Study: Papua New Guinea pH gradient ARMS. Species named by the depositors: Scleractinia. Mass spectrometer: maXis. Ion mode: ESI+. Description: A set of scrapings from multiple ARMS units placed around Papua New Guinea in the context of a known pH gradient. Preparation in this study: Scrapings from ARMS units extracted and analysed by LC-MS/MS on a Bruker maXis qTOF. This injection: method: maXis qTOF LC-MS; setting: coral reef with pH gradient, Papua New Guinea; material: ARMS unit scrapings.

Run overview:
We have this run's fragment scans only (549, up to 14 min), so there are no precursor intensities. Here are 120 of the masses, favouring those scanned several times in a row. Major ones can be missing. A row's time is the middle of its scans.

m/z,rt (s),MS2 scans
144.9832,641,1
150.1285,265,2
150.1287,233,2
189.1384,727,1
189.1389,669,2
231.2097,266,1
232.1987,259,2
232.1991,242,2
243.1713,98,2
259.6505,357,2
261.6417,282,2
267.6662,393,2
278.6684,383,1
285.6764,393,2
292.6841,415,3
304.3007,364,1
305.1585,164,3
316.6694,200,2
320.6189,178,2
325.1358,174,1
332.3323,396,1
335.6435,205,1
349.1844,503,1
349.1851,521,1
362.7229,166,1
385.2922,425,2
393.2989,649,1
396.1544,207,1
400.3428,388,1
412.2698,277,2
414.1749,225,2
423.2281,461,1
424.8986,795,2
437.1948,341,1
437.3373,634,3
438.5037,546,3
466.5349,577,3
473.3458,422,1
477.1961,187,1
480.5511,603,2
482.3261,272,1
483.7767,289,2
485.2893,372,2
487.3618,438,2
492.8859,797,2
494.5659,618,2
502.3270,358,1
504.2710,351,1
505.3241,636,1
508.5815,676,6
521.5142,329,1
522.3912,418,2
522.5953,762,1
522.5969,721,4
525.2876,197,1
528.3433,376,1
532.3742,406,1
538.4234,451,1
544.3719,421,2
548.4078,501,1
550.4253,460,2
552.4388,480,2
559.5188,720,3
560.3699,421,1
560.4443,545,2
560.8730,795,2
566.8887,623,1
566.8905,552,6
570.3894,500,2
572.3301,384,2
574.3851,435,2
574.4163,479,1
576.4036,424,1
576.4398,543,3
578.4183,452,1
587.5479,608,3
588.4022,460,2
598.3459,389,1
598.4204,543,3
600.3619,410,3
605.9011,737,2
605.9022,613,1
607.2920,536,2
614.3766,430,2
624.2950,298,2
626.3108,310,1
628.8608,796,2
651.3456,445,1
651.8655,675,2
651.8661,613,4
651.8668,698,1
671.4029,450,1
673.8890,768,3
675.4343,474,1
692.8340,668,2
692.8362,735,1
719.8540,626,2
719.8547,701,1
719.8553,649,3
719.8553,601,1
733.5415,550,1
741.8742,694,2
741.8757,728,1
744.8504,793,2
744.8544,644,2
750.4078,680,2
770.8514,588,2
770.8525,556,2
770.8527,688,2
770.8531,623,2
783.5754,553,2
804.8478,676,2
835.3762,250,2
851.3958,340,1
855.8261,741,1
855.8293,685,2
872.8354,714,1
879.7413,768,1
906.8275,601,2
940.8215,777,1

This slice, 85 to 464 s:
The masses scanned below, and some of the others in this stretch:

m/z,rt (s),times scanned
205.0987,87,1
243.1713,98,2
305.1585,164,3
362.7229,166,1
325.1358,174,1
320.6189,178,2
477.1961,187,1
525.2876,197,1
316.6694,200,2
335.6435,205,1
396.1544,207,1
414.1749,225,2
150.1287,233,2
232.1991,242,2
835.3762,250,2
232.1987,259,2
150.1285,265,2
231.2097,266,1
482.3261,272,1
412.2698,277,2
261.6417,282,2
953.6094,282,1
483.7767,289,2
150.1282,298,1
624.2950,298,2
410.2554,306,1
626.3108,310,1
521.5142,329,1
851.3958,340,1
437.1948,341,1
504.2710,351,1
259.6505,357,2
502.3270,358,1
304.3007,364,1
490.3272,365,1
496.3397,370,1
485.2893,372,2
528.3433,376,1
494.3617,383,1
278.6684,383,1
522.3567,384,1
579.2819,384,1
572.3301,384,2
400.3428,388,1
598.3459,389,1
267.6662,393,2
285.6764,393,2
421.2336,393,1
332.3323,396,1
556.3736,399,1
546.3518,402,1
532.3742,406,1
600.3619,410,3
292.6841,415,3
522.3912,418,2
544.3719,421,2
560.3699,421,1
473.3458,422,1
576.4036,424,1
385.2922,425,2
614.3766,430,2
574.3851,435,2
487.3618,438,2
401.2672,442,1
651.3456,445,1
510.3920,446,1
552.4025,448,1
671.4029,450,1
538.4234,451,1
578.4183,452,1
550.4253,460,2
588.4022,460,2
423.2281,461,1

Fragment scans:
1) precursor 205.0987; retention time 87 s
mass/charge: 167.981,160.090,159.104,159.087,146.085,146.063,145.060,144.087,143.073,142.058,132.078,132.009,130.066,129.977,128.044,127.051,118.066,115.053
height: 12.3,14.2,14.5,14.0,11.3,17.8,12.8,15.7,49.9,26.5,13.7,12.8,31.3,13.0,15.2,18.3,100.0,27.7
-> C11H13N2O2+; most likely C11H12N2O2 as [M+H]+. No structure assigned. Confidence 0.87.
Peak formulas, by exact mass:
m/z 115.053 C9H7+ (loss of C2H6N2O2)
m/z 118.066 C8H8N+ (loss of C3H5NO2)
m/z 127.051 C5H7N2O2+ (loss of C6H6)
m/z 130.066 C9H8N+ (loss of C2H5NO2)
Ranked candidates for C11H12N2O2 [M+H]+:
Tryptophan, NC(Cc1c[nH]c2ccccc12)C(=O)O, p=0.43
2-hydroxy-3-(1H-indol-3-yl)propanamide, NC(=O)C(O)Cc1c[nH]c2ccccc12, p=0.06
3-hydroxymethylantipyrine, Cn1c(CO)cc(=O)n1-c1ccccc1, p=0.03
none of these, p=0.48

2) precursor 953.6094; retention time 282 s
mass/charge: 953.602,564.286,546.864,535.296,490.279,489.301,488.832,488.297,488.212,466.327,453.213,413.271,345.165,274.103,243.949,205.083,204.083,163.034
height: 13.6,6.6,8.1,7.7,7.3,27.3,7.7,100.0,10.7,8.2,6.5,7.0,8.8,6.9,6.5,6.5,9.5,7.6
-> The ion is C52H86N2NaO12+. Confidence 1.00.
Peak formulas, by exact mass:
m/z 204.083 C6H15NNaO5+
m/z 274.103 C13H17NNaO4+
m/z 953.602 C52H86N2NaO12+ precursor

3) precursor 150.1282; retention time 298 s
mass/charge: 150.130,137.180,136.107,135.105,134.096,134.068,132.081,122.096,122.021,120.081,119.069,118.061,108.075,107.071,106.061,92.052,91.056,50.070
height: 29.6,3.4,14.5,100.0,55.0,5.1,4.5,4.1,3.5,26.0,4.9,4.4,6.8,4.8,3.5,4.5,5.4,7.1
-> The ion is C10H16N+. Confidence 1.00. Class: Pyridines and derivatives.
Peak formulas, by exact mass:
m/z 120.081 C8H10N+ (loss of C2H6)
m/z 122.096 C8H12N+ (loss of C2H4)
m/z 134.096 C9H12N+ (loss of CH4)

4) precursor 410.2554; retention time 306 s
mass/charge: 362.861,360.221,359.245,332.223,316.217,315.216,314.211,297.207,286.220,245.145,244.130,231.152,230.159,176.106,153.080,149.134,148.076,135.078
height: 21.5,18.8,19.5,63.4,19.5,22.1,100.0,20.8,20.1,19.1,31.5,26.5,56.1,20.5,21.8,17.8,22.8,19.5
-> Ion formula probably C22H36NO6+.

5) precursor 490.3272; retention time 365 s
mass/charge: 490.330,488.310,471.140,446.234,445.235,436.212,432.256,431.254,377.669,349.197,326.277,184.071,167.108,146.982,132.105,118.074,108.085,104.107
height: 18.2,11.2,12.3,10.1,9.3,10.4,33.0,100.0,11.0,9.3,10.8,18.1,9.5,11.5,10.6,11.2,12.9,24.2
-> Tentatively the lipid LPC O-15:0 (C23H50NO6P, [M+Na]+). Confidence 0.52.
Peak formulas, by exact mass:
m/z 104.107 C5H14NO+
m/z 167.108 C10H15O2+
m/z 431.254 C20H41NaO6P+ (loss of C3H9N)
m/z 490.330 C23H50NNaO6P+ precursor

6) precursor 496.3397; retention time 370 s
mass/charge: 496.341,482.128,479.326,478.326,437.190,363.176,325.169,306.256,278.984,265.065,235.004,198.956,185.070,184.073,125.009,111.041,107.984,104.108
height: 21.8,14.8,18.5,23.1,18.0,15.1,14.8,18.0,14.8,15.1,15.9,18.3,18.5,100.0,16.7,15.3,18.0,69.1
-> The ion is C24H51NO7P+.

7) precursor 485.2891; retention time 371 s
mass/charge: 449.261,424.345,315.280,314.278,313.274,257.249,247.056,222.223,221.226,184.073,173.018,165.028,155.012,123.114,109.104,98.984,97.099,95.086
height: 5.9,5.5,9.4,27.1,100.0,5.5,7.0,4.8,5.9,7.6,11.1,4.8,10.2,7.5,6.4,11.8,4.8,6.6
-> Likely the lipid LPG 16:0 (C22H45O9P, [M+H]+). Confidence 0.75.
Peak formulas, by exact mass:
m/z 95.086 C7H11+
m/z 97.099 C7H13+
m/z 98.984 H4O4P+
m/z 221.226 C16H29+
m/z 257.249 C16H33O2+
m/z 313.274 C19H37O3+
m/z 449.261 C22H42O7P+ (loss of 2 H2O)

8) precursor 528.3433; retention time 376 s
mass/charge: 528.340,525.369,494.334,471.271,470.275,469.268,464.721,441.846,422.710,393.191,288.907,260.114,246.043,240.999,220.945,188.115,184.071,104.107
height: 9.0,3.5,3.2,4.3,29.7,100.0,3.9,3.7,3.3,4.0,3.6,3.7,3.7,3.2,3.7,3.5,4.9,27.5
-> C26H52NNaO6P+; most likely C26H52NO6P as [M+Na]+. No structure assigned. Confidence 0.76. Class: Glycerophospholipids.
Peak formulas, by exact mass:
m/z 104.107 C5H14NO+
m/z 469.268 C23H43NaO6P+ (loss of C3H9N)
m/z 528.340 C26H52NNaO6P+ precursor

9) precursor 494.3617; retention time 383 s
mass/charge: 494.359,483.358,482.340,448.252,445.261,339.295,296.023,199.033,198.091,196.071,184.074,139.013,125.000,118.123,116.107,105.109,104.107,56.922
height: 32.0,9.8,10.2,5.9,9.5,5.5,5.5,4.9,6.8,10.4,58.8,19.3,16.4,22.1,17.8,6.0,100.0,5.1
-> Likely the lipid LPC O-17:1 (C25H52NO6P, [M+H]+). Confidence 0.75.
Peak formulas, by exact mass:
m/z 104.107 C5H14NO+
m/z 116.107 C6H14NO+
m/z 118.123 C6H16NO+
m/z 125.000 C2H6O4P+
m/z 139.013 C3H8O4P+
m/z 196.071 C6H15NO4P+
m/z 494.359 C25H53NO6P+ precursor

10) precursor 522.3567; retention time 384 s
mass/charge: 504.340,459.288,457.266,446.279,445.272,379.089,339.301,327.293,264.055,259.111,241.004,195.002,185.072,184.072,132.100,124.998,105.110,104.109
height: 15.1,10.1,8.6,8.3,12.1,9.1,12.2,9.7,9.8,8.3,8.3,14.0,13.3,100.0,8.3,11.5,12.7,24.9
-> The ion is C26H53NO7P+. Confidence 0.94. Class: Glycerophospholipids.
Peak formulas, by exact mass:
m/z 124.998 C2H6O4P+
m/z 132.100 C6H14NO2+
m/z 184.072 C5H15NO4P+
m/z 339.301 C25H39+
m/z 445.272 C23H42O6P+
m/z 459.288 C24H44O6P+
m/z 504.340 C26H51NO6P+ (loss of H2O)

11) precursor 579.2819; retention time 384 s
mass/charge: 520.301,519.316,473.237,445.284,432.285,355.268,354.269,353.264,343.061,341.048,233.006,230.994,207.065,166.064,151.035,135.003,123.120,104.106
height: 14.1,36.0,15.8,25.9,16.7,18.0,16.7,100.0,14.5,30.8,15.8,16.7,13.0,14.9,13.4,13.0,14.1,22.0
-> Tentatively the lipid SQMG 16:0 (C25H48O11S, [M+Na]+). Confidence 0.51.
Peak formulas, by exact mass:
m/z 151.035 C6H8NaO3+
m/z 207.065 C11H11O4+
m/z 341.048 C9H18NaO10S+
m/z 519.316 C24H48NaO10+ (loss of COS)

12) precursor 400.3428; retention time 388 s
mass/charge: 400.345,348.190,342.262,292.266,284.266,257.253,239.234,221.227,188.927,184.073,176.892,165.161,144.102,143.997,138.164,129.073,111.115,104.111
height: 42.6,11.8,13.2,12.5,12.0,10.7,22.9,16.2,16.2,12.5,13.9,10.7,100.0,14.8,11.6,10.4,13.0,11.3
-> The ion is C23H46NO4+.

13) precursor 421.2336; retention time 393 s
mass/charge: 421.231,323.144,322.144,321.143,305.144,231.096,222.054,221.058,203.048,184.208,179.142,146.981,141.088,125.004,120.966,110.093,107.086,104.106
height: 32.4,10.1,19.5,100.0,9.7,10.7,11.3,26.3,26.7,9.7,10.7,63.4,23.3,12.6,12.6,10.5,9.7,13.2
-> Tentatively Tri(butoxyethyl)phosphate, CCCCOCCOP(=O)(OCCOCCCC)OCCOCCCC (C18H39O7P, [M+Na]+). Confidence 0.61. Class: Organic phosphoric acids and derivatives.
Peak formulas, by exact mass:
m/z 107.086 C8H11+
m/z 141.088 C6H14NaO2+
m/z 146.981 C2H5NaO4P+
m/z 321.143 C12H27NaO6P+
m/z 421.231 C18H39NaO7P+ precursor
Ranked candidates for C18H39O7P [M+Na]+:
Tri(butoxyethyl)phosphate, CCCCOCCOP(=O)(OCCOCCCC)OCCOCCCC, p=0.68
none of these, p=0.32

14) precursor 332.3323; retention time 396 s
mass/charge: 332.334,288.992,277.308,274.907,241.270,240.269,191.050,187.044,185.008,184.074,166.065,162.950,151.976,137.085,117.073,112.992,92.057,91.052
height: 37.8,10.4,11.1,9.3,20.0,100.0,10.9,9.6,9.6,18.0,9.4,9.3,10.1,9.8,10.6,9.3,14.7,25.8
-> [M]+ of C23H42N; a weak lead is Benzyl-dimethyl-tetradecylammonium, CCCCCCCCCCCCCC[N+](C)(C)Cc1ccccc1 or something close to it.

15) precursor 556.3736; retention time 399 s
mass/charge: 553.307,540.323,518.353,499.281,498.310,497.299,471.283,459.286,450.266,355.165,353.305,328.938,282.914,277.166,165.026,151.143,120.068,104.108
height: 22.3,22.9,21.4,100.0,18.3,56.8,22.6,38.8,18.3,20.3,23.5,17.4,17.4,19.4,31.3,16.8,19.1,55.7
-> Ion formula probably C28H56NNaO6P+. This ion alone may not settle the call.

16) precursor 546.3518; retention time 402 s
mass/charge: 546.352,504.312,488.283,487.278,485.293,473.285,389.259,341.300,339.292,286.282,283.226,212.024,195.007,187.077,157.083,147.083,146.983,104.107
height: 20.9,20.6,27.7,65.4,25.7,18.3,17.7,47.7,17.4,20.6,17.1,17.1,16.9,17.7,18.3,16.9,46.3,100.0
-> C26H54NNaO7P+; most likely C26H54NO7P as [M+Na]+. No structure assigned. Confidence 1.00. Class: Glycerophospholipids.
Peak formulas, by exact mass:
m/z 104.107 C5H14NO+
m/z 146.983 C4H4O4P+
m/z 157.083 C6H14NaO3+
m/z 187.077 C12H11O2+
m/z 341.300 C21H41O3+
m/z 485.293 C24H47NaO6P+ (loss of C2H7NO)
m/z 487.278 C23H45NaO7P+ (loss of C3H9N)
m/z 546.352 C26H54NNaO7P+ precursor

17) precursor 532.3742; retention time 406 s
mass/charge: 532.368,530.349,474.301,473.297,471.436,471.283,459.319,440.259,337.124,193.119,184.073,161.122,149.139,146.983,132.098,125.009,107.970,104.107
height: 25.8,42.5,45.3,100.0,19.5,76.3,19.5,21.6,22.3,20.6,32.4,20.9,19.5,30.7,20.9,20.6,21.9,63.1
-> Ion formula probably C26H56NNaO6P+.

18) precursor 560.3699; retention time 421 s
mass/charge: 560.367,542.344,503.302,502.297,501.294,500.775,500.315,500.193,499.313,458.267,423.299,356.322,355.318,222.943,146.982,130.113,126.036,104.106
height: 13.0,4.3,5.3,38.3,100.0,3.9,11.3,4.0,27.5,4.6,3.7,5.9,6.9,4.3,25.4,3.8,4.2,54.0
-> Tentatively the lipid LPC 19:0 (C27H56NO7P, [M+Na]+). Confidence 0.53.
Peak formulas, by exact mass:
m/z 104.106 C5H14NO+
m/z 355.318 C22H43O3+
m/z 458.267 C21H42NNaO6P+
m/z 499.313 C25H49NaO6P+ (loss of C2H7NO)
m/z 501.294 C24H47NaO7P+ (loss of C3H9N)
m/z 560.367 C27H56NNaO7P+ precursor

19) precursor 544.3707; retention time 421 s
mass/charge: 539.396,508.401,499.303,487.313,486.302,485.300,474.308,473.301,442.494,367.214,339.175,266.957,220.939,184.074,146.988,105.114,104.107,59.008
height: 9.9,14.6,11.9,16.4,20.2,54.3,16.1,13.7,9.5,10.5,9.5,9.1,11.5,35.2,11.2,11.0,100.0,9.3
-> Tentatively the lipid LPC O-19:1 (C27H56NO6P, [M+Na]+). Confidence 0.58.
Peak formulas, by exact mass:
m/z 104.107 C5H14NO+
m/z 473.301 C23H47NaO6P+ (loss of C4H9N)
m/z 485.300 C24H47NaO6P+ (loss of C3H9N)
m/z 487.313 C24H49NaO6P+ (loss of C3H7N)

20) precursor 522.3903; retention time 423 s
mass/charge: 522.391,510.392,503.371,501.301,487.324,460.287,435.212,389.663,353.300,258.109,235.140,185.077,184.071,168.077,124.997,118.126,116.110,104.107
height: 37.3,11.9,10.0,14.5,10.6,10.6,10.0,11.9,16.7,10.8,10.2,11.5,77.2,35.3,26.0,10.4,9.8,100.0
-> Appears at about the same time as scan 19, and together they fit one molecule, C27H56NO6P, as [M+Na]+ there and [M+H]+ here. The ion is then C27H57NO6P+.
Peak formulas, by exact mass:
m/z 104.107 C5H14NO+
m/z 168.077 C5H15NO3P+
m/z 184.071 C5H15NO4P+
m/z 353.300 C22H41O3+
m/z 522.391 C27H57NO6P+ precursor

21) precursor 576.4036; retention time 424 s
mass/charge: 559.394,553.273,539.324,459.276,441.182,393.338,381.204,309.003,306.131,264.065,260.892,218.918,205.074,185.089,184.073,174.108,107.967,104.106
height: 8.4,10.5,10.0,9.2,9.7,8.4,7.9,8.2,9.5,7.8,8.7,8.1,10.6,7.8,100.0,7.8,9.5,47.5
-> Tentatively the lipid LPC 22:2 (C30H58NO7P, [M+H]+). Confidence 0.65.
Peak formulas, by exact mass:
m/z 104.106 C5H14NO+
m/z 184.073 C5H15NO4P+
m/z 381.204 C17H34O7P+

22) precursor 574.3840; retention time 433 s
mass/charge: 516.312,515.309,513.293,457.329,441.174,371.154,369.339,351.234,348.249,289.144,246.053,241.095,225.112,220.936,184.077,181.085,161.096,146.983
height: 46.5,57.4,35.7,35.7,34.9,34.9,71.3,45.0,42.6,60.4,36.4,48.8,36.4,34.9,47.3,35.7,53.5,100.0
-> Ion formula probably C28H58NNaO7P+. A better scan would help confirm this.

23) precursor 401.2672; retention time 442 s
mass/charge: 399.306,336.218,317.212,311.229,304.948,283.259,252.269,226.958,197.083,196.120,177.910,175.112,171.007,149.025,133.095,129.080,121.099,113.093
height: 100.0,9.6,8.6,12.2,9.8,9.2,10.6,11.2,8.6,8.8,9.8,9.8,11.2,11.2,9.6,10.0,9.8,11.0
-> Ion formula probably C23H38NaO4+. This ion alone may not settle the call. Some main peaks are unassigned, so the spectrum may be mixed.

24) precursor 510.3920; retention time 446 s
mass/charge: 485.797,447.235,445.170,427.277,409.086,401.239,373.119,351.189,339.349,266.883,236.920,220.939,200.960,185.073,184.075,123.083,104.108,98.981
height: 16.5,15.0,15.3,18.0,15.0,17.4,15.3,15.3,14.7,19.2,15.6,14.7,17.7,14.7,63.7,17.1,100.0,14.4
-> Ion formula probably C26H57NO6P+.

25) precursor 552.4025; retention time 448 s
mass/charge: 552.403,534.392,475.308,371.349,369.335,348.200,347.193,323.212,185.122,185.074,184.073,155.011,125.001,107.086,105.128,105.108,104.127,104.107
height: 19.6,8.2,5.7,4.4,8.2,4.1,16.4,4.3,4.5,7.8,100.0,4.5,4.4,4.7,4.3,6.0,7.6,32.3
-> Likely the lipid LPC 20:0 (C28H58NO7P, [M+H]+). Confidence 0.76.
Peak formulas, by exact mass:
m/z 104.107 C5H14NO+
m/z 107.086 C8H11+
m/z 125.001 C2H6O4P+
m/z 369.335 C23H45O3+
m/z 371.349 C23H47O3+
m/z 534.392 C28H57NO6P+ (loss of H2O)
m/z 552.403 C28H59NO7P+ precursor

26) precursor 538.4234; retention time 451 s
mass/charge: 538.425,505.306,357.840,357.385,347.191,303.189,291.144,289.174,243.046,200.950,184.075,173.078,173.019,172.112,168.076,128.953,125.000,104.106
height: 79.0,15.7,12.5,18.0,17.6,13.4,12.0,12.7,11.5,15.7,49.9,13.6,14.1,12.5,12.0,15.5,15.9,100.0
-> Ion formula probably C28H61NO6P+.

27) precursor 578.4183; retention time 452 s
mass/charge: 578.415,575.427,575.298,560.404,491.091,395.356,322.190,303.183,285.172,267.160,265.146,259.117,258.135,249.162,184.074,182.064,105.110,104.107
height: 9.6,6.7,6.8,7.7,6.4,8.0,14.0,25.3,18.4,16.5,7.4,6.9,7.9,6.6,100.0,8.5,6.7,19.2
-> Likely the lipid LPC 22:1 (C30H60NO7P, [M+H]+). Confidence 0.82.
Peak formulas, by exact mass:
m/z 104.107 C5H14NO+
m/z 267.160 C15H23O4+
m/z 560.404 C30H59NO6P+ (loss of H2O)
m/z 578.415 C30H61NO7P+ precursor

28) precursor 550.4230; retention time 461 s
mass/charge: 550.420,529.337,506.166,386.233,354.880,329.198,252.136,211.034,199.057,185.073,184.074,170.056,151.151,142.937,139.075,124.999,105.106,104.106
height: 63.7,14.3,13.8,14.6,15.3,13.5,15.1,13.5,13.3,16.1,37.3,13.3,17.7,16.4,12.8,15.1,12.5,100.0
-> Ion formula probably C29H61NO6P+.

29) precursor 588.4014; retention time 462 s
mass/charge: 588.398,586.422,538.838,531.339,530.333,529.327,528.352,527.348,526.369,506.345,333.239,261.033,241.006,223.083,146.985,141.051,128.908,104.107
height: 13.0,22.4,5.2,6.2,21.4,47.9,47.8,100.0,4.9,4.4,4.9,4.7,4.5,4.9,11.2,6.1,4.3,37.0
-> Ion formula probably C29H60NNaO7P+. A better scan would help confirm this. Confidence 0.74.
Peak formulas, by exact mass:
m/z 104.107 C5H14NO+
m/z 141.051 C5H10NaO3+
m/z 146.985 C4H4O4P+
m/z 527.348 C27H53NaO6P+ (loss of C2H7NO)
m/z 529.327 C26H51NaO7P+ (loss of C3H9N)
m/z 588.398 C29H60NNaO7P+ precursor

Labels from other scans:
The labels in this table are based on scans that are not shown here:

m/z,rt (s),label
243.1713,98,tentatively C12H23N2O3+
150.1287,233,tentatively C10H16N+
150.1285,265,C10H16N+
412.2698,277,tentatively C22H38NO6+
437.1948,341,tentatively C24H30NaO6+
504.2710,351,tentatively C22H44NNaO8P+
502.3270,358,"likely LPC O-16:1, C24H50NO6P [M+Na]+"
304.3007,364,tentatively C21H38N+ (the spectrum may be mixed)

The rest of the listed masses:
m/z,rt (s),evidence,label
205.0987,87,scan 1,probably C11H12N2O2 [M+H]+
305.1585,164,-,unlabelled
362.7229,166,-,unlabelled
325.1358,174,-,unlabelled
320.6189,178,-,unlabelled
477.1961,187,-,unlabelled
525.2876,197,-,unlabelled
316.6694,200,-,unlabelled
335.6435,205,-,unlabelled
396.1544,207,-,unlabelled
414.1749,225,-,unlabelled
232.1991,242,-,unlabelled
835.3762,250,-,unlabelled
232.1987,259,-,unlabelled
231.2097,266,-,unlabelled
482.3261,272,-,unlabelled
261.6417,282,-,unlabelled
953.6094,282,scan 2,C52H86N2NaO12+
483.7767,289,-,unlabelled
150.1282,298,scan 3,C10H16N+
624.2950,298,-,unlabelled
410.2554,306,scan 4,tentatively C22H36NO6+
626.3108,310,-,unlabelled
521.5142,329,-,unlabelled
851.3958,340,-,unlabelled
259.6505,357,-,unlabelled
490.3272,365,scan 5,"tentatively LPC O-15:0, C23H50NO6P [M+Na]+"
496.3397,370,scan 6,probably C24H51NO7P+
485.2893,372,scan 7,"likely LPG 16:0, C22H45O9P [M+H]+"
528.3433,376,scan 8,probably C26H52NO6P [M+Na]+
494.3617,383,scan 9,"likely LPC O-17:1, C25H52NO6P [M+H]+"
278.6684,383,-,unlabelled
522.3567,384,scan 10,C26H53NO7P+
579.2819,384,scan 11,"tentatively SQMG 16:0, C25H48O11S [M+Na]+"
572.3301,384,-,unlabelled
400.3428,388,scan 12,probably C23H46NO4+
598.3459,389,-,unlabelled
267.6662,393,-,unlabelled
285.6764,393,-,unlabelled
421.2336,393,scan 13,"tentatively Tri(butoxyethyl)phosphate, C18H39O7P [M+Na]+, usually a lab contaminant"
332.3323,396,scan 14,"tentatively Benzyl-dimethyl-tetradecylammonium or an isomer, C23H42N [M]+, usually a lab contaminant"
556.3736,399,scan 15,tentatively C28H56NNaO6P+
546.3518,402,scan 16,probably C26H54NO7P [M+Na]+
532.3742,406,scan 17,tentatively C26H56NNaO6P+
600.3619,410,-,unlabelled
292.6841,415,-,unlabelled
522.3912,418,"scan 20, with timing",probably [M+H]+ of the molecule that gives 544.3719 (tentatively LPC O-19:1)
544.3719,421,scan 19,"tentatively LPC O-19:1, C27H56NO6P [M+Na]+"
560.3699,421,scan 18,"tentatively LPC 19:0, C27H56NO7P [M+Na]+"
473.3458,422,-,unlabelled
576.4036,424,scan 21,"tentatively LPC 22:2, C30H58NO7P [M+H]+"
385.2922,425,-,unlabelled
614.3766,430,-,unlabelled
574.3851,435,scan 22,tentatively C28H58NNaO7P+
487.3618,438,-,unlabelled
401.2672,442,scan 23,tentatively C23H38NaO4+ (the spectrum may be mixed)
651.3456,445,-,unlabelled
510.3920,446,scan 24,tentatively C26H57NO6P+
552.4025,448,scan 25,"likely LPC 20:0, C28H58NO7P [M+H]+"
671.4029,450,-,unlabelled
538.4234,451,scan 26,tentatively C28H61NO6P+
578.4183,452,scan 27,"likely LPC 22:1, C30H60NO7P [M+H]+"
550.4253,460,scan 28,tentatively C29H61NO6P+
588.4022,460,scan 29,tentatively C29H60NNaO7P+
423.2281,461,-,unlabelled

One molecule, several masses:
- At 421 s, 2 masses probably come from one molecule, tentatively LPC O-19:1 (C27H56NO6P): 544.3719 [M+Na]+ and 522.3912 [M+H]+.